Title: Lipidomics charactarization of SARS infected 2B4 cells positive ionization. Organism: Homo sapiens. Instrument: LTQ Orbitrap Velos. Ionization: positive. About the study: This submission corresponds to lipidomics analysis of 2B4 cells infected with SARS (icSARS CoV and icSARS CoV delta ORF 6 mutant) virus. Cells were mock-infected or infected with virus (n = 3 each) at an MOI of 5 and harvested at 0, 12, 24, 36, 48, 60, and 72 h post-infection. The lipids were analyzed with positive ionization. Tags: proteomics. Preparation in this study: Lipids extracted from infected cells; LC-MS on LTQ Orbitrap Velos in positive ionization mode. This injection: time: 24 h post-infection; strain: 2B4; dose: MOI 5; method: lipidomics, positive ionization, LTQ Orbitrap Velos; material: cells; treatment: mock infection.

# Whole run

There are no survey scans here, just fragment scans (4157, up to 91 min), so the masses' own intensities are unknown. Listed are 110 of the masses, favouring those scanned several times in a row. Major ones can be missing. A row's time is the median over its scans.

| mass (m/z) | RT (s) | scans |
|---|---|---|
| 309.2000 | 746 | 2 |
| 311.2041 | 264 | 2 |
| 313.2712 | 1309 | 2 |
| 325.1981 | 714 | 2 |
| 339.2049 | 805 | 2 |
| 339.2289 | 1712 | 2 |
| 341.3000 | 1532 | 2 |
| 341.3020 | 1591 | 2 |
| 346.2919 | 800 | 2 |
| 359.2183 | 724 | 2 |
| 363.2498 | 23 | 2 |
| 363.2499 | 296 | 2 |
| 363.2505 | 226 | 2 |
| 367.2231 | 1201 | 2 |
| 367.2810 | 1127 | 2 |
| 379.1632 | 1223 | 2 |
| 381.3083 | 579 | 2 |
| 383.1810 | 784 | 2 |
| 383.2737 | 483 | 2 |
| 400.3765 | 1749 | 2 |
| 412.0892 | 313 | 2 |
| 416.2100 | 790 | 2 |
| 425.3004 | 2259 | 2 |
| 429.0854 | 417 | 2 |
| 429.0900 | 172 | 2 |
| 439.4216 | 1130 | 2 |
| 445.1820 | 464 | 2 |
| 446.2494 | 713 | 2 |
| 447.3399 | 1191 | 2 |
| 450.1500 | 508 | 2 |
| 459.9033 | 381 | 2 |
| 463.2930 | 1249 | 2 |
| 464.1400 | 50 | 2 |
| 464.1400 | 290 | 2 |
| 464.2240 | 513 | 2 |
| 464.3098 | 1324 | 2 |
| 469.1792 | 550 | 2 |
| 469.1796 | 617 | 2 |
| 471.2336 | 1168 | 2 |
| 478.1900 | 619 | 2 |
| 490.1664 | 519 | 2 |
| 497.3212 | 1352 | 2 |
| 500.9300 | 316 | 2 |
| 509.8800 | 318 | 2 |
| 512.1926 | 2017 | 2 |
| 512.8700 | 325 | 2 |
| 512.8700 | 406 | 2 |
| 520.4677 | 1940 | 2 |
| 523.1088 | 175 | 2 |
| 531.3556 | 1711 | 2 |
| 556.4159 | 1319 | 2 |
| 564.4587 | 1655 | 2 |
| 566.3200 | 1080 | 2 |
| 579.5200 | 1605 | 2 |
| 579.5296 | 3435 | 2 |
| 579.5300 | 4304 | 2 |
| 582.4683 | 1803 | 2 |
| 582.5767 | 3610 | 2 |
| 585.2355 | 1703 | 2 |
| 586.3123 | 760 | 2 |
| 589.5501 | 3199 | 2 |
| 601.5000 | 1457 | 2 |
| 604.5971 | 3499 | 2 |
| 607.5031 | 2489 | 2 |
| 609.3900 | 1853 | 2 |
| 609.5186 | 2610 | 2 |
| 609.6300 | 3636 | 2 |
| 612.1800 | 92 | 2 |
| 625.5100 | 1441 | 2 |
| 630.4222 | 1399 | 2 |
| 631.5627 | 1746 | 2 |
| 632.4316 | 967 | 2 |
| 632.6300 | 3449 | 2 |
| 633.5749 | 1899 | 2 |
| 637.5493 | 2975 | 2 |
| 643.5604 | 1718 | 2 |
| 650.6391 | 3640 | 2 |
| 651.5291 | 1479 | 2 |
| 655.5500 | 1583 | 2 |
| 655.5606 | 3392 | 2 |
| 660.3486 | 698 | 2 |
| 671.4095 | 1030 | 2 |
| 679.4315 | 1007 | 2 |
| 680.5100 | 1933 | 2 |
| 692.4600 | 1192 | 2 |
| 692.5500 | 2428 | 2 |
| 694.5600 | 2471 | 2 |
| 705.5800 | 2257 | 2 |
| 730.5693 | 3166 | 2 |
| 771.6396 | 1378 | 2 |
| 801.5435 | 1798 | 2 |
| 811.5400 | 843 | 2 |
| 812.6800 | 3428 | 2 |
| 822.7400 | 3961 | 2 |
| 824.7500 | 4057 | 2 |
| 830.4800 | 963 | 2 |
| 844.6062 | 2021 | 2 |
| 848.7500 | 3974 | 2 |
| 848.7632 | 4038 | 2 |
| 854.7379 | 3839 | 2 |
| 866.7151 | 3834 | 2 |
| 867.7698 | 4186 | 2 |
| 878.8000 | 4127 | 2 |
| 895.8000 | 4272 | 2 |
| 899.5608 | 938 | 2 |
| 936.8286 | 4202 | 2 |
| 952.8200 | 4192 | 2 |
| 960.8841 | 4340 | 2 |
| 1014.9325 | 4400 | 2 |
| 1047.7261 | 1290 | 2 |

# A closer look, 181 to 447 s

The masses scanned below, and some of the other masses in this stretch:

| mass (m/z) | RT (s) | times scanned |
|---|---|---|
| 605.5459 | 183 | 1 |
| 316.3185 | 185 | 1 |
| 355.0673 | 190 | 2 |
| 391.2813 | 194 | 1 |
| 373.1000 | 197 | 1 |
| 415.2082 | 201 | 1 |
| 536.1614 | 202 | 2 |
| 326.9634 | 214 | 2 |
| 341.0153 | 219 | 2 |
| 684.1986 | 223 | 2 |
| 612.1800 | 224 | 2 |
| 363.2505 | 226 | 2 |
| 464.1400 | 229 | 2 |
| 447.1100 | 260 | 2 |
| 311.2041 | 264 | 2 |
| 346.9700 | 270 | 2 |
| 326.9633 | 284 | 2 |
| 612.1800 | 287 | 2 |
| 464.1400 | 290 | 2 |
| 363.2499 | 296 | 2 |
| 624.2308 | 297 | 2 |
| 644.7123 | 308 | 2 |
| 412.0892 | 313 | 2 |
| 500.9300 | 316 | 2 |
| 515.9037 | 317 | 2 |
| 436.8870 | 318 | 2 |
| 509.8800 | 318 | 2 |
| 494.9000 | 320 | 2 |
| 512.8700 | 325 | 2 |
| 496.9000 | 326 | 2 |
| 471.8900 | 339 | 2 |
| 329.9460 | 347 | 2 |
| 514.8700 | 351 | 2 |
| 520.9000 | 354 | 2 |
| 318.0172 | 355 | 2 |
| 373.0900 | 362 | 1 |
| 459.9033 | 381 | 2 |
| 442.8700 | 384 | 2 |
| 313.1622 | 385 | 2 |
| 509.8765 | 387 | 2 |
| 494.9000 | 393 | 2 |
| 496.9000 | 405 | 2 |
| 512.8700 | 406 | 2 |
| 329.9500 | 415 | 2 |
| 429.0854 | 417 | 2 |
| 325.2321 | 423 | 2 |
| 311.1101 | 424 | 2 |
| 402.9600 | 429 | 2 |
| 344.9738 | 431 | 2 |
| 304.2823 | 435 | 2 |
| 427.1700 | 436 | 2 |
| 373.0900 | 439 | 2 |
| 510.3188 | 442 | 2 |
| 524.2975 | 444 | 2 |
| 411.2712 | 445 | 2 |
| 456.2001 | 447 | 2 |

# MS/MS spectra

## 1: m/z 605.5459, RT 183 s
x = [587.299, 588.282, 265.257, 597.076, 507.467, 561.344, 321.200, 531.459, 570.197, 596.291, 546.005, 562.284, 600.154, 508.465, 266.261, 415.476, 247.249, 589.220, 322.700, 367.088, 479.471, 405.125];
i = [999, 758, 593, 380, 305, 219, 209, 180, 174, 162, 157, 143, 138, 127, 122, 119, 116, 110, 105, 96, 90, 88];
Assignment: Ion formula C39H73O4+; adduct and structure open. A better scan would help confirm this. Much of the strong signal is not assigned to this ion.

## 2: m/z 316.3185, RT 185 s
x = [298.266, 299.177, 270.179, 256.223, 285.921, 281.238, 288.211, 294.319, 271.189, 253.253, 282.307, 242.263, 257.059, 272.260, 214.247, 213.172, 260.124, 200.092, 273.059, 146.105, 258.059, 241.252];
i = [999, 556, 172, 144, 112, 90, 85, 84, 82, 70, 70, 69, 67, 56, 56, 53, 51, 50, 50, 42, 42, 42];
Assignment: Ion formula probably C19H42NO2+. Much of the strong signal is not assigned to this ion.

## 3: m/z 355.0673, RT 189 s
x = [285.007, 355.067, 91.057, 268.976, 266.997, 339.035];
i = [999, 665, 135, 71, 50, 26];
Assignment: Reads as siloxane background ion.

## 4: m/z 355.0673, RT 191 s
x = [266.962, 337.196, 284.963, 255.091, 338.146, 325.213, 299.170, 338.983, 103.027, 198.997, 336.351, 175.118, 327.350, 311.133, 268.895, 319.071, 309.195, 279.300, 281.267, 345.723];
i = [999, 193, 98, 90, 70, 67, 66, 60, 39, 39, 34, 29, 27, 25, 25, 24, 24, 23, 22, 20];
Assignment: Reads as siloxane background ion. A better scan would help confirm this.

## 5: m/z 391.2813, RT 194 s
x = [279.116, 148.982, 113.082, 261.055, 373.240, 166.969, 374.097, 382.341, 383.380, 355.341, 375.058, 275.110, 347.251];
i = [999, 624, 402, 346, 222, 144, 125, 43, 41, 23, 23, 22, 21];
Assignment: Ion formula probably C24H39O4+. A better scan would help confirm this. Much of the strong signal is not assigned to this ion.

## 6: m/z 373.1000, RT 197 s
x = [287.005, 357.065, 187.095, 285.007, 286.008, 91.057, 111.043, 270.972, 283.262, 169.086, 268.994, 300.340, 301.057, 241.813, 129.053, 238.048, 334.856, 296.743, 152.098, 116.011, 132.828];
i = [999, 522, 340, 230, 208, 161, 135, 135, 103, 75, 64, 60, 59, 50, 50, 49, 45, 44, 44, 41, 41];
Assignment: Fragments with one fitting formula: 129.053 C6H9O3+, 111.043 C6H7O2+. No formula scored well. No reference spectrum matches.

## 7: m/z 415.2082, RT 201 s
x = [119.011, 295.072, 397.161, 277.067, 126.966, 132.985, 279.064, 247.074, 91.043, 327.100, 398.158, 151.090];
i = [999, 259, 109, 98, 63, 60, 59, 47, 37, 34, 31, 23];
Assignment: Ion formula probably C24H31O6+. A better scan would help confirm this.
Annotated peaks:
  277.067 C14H13O6+

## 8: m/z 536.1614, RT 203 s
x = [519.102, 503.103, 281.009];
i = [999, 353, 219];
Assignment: Reads as siloxane background ion. A better scan would help confirm this.

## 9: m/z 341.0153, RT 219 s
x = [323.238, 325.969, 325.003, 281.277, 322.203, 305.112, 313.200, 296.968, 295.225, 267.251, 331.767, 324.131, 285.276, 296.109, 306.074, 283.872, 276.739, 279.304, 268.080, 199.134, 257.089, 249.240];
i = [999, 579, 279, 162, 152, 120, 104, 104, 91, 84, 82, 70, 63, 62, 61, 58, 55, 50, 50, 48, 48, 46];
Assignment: Reads as inorganic or metal-containing ion. A better scan would help confirm this.

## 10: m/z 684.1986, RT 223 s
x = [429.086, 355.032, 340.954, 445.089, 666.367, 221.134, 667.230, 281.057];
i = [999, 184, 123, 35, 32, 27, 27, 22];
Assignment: Reads as siloxane background ion. A better scan would help confirm this.

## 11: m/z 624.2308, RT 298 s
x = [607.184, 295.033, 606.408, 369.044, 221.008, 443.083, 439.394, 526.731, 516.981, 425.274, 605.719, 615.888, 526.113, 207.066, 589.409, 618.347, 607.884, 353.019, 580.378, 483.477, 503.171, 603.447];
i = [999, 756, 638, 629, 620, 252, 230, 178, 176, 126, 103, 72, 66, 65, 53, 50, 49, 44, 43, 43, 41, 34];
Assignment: Reads as siloxane background ion. A better scan would help confirm this.

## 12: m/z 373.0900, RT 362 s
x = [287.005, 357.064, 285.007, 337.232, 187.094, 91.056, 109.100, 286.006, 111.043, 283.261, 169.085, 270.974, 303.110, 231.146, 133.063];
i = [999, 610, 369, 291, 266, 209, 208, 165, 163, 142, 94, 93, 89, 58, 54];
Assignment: Fragments with one fitting formula: 169.085 C9H13O3+, 111.043 C6H7O2+, 109.100 C8H13+. No formula scored well. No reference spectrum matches.

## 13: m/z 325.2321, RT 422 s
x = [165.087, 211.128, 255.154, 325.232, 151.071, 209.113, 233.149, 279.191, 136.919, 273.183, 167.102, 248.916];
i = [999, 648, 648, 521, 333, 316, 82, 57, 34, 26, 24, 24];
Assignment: No formula scored well. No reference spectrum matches.

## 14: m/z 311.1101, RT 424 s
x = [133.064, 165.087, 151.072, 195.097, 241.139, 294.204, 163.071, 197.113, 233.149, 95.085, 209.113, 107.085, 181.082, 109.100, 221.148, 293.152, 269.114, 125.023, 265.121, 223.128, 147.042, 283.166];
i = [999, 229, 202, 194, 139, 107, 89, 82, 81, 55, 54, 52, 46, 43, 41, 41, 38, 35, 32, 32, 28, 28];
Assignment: C16H15N4O3+; most likely C16H14N4O3 as [M+H]+. No structure assigned. A better scan would help confirm this.
Annotated peaks:
  133.064 C9H9O+
  107.085 C8H11+

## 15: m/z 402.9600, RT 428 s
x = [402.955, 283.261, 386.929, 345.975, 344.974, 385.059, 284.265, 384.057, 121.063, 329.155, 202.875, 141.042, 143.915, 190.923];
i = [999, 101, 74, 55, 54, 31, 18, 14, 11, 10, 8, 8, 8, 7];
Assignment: Reads as inorganic or metal-containing ion. A better scan would help confirm this.

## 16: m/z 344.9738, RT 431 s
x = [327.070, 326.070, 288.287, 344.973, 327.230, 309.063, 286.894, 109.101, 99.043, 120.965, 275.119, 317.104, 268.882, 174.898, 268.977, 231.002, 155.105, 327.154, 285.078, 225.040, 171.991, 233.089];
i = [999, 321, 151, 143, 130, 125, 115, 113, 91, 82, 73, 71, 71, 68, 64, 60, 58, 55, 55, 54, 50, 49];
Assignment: Fragments with one fitting formula: 109.101 C8H13+, 99.043 C5H7O2+. No formula scored well. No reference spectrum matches.

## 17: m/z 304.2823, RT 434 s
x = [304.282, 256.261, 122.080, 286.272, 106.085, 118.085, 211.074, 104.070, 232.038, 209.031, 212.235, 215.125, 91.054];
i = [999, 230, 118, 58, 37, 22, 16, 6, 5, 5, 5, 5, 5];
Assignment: Tentatively N,N-bis(2-hydroxyethyl)tridecan-1-amine oxide, CCCCCCCCCCCCC[N+]([O-])(CCO)CCO or a related isomer (C17H37NO3, [M+H]+).
Chance of each structure for C17H37NO3 [M+H]+:
  N,N-bis(2-hydroxyethyl)tridecan-1-amine oxide, CCCCCCCCCCCCC[N+]([O-])(CCO)CCO 0.39
  none of these 0.61
Annotated peaks:
  304.282 C17H38NO3+ (precursor)
  286.272 C17H36NO2+
  256.261 C16H34NO+
  122.080 C4H12NO3+
  118.085 C5H12NO2+
  106.085 C4H12NO2+

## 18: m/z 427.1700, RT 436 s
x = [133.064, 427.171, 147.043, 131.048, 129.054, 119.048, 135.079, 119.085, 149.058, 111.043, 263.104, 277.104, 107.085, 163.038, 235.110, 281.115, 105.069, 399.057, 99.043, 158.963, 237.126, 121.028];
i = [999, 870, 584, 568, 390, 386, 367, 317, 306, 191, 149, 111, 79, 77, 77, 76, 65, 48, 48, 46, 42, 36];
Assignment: Ion formula probably C22H28NaO7+. A better scan would help confirm this.
Annotated peaks:
  427.171 C22H28NaO7+ (precursor)
  281.115 C18H17O3+
  277.104 C15H17O5+
  237.126 C17H17O+
  235.110 C17H15O+
  163.038 C9H7O3+
  149.058 C9H9O2+
  147.043 C9H7O2+
  135.079 C9H11O+
  133.064 C9H9O+
  131.048 C9H7O+
  129.054 C6H9O3+
  119.085 C9H11+
  119.048 C8H7O+
  111.043 C6H7O2+
  107.085 C8H11+
  105.069 C8H9+
  99.043 C5H7O2+

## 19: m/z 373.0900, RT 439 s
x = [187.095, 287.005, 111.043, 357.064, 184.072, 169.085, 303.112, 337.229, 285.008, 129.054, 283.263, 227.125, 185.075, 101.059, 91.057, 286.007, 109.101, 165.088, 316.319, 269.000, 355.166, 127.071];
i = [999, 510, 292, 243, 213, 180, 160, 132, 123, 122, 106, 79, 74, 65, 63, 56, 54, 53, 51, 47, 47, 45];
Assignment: Fragments with one fitting formula: 129.054 C6H9O3+, 111.043 C6H7O2+, 109.101 C8H13+, 101.059 C5H9O2+. No formula scored well. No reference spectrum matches.

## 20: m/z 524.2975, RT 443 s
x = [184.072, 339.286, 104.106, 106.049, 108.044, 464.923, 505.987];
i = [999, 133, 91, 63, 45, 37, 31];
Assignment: Fragments with one fitting formula: 106.049 C3H8NO3+, 104.106 C5H14NO+. Formula candidates: C31H42NO6+, score 0.21. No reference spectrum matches.

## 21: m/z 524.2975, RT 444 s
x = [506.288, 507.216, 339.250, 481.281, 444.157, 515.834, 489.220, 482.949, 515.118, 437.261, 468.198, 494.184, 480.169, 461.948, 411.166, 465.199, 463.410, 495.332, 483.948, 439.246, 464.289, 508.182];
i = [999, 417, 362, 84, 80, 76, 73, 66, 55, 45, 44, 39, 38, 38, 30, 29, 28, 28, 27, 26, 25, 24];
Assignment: Ion formula probably C32H38N5O2+.
Annotated peaks:
  506.288 C32H36N5O+
  339.250 C21H31N4+

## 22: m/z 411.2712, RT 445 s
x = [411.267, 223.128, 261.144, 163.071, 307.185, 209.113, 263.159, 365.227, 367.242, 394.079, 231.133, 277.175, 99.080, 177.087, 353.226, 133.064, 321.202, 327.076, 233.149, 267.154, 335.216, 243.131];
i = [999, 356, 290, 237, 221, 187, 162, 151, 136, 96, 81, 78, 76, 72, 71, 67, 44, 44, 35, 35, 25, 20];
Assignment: Fragments with one fitting formula: 99.080 C6H11O+. No formula scored well. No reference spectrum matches.

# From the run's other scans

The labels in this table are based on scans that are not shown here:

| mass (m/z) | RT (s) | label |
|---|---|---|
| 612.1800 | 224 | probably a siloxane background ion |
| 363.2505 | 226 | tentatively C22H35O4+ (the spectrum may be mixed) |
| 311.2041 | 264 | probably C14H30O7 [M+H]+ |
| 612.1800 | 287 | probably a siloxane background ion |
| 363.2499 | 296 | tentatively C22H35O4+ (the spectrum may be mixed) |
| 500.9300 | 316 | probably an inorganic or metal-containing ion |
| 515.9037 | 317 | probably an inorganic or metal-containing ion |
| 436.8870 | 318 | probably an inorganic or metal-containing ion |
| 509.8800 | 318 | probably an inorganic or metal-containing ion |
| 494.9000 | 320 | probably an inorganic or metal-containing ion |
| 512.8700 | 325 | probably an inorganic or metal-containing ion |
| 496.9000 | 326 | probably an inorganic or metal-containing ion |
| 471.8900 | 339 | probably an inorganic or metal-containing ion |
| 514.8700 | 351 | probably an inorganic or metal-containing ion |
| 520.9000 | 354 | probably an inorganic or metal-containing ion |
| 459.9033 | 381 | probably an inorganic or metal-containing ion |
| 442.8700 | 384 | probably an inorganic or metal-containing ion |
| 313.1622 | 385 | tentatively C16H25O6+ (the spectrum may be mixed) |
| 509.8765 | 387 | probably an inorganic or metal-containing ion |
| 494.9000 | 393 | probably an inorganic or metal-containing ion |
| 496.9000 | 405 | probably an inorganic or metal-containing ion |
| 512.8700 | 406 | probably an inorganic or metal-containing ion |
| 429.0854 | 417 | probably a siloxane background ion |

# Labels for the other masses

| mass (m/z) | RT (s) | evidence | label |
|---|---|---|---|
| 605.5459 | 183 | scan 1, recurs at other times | probably C39H73O4+ (the spectrum may be mixed) (perhaps background, or a peak's tail) |
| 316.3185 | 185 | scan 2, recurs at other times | tentatively C19H42NO2+ (the spectrum may be mixed) (perhaps background, or a peak's tail) |
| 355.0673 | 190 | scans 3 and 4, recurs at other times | probably a siloxane background ion (perhaps background, or a peak's tail) |
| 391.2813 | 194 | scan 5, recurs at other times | tentatively C24H39O4+ (the spectrum may be mixed) (perhaps background, or a peak's tail) |
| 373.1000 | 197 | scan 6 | no label |
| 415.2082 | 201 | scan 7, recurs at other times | tentatively C24H31O6+ (perhaps background, or a peak's tail) |
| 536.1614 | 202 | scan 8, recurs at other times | probably a siloxane background ion (perhaps background, or a peak's tail) |
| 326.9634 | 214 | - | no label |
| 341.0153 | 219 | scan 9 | probably an inorganic or metal-containing ion |
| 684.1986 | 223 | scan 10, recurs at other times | probably a siloxane background ion (perhaps background, or a peak's tail) |
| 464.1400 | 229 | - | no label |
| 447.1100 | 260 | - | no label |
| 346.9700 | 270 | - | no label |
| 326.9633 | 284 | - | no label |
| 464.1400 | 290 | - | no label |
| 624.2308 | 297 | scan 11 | probably a siloxane background ion |
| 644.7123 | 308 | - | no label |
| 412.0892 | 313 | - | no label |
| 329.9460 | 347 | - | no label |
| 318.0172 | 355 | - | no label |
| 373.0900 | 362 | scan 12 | no label |
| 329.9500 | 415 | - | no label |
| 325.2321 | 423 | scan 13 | no label |
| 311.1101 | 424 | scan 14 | probably C16H14N4O3 [M+H]+ |
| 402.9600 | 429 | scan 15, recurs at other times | probably an inorganic or metal-containing ion (perhaps background, or a peak's tail) |
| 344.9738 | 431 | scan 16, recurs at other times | no label (perhaps background, or a peak's tail) |
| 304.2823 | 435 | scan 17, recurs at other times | tentatively N,N-bis(2-hydroxyethyl)tridecan-1-amine oxide or an isomer, C17H37NO3 [M+H]+, usually a lab contaminant (perhaps background, or a peak's tail) |
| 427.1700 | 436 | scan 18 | tentatively C22H28NaO7+ |
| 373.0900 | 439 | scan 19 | no label |
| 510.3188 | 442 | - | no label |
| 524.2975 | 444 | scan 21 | tentatively C32H38N5O2+ |
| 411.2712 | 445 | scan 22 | no label |
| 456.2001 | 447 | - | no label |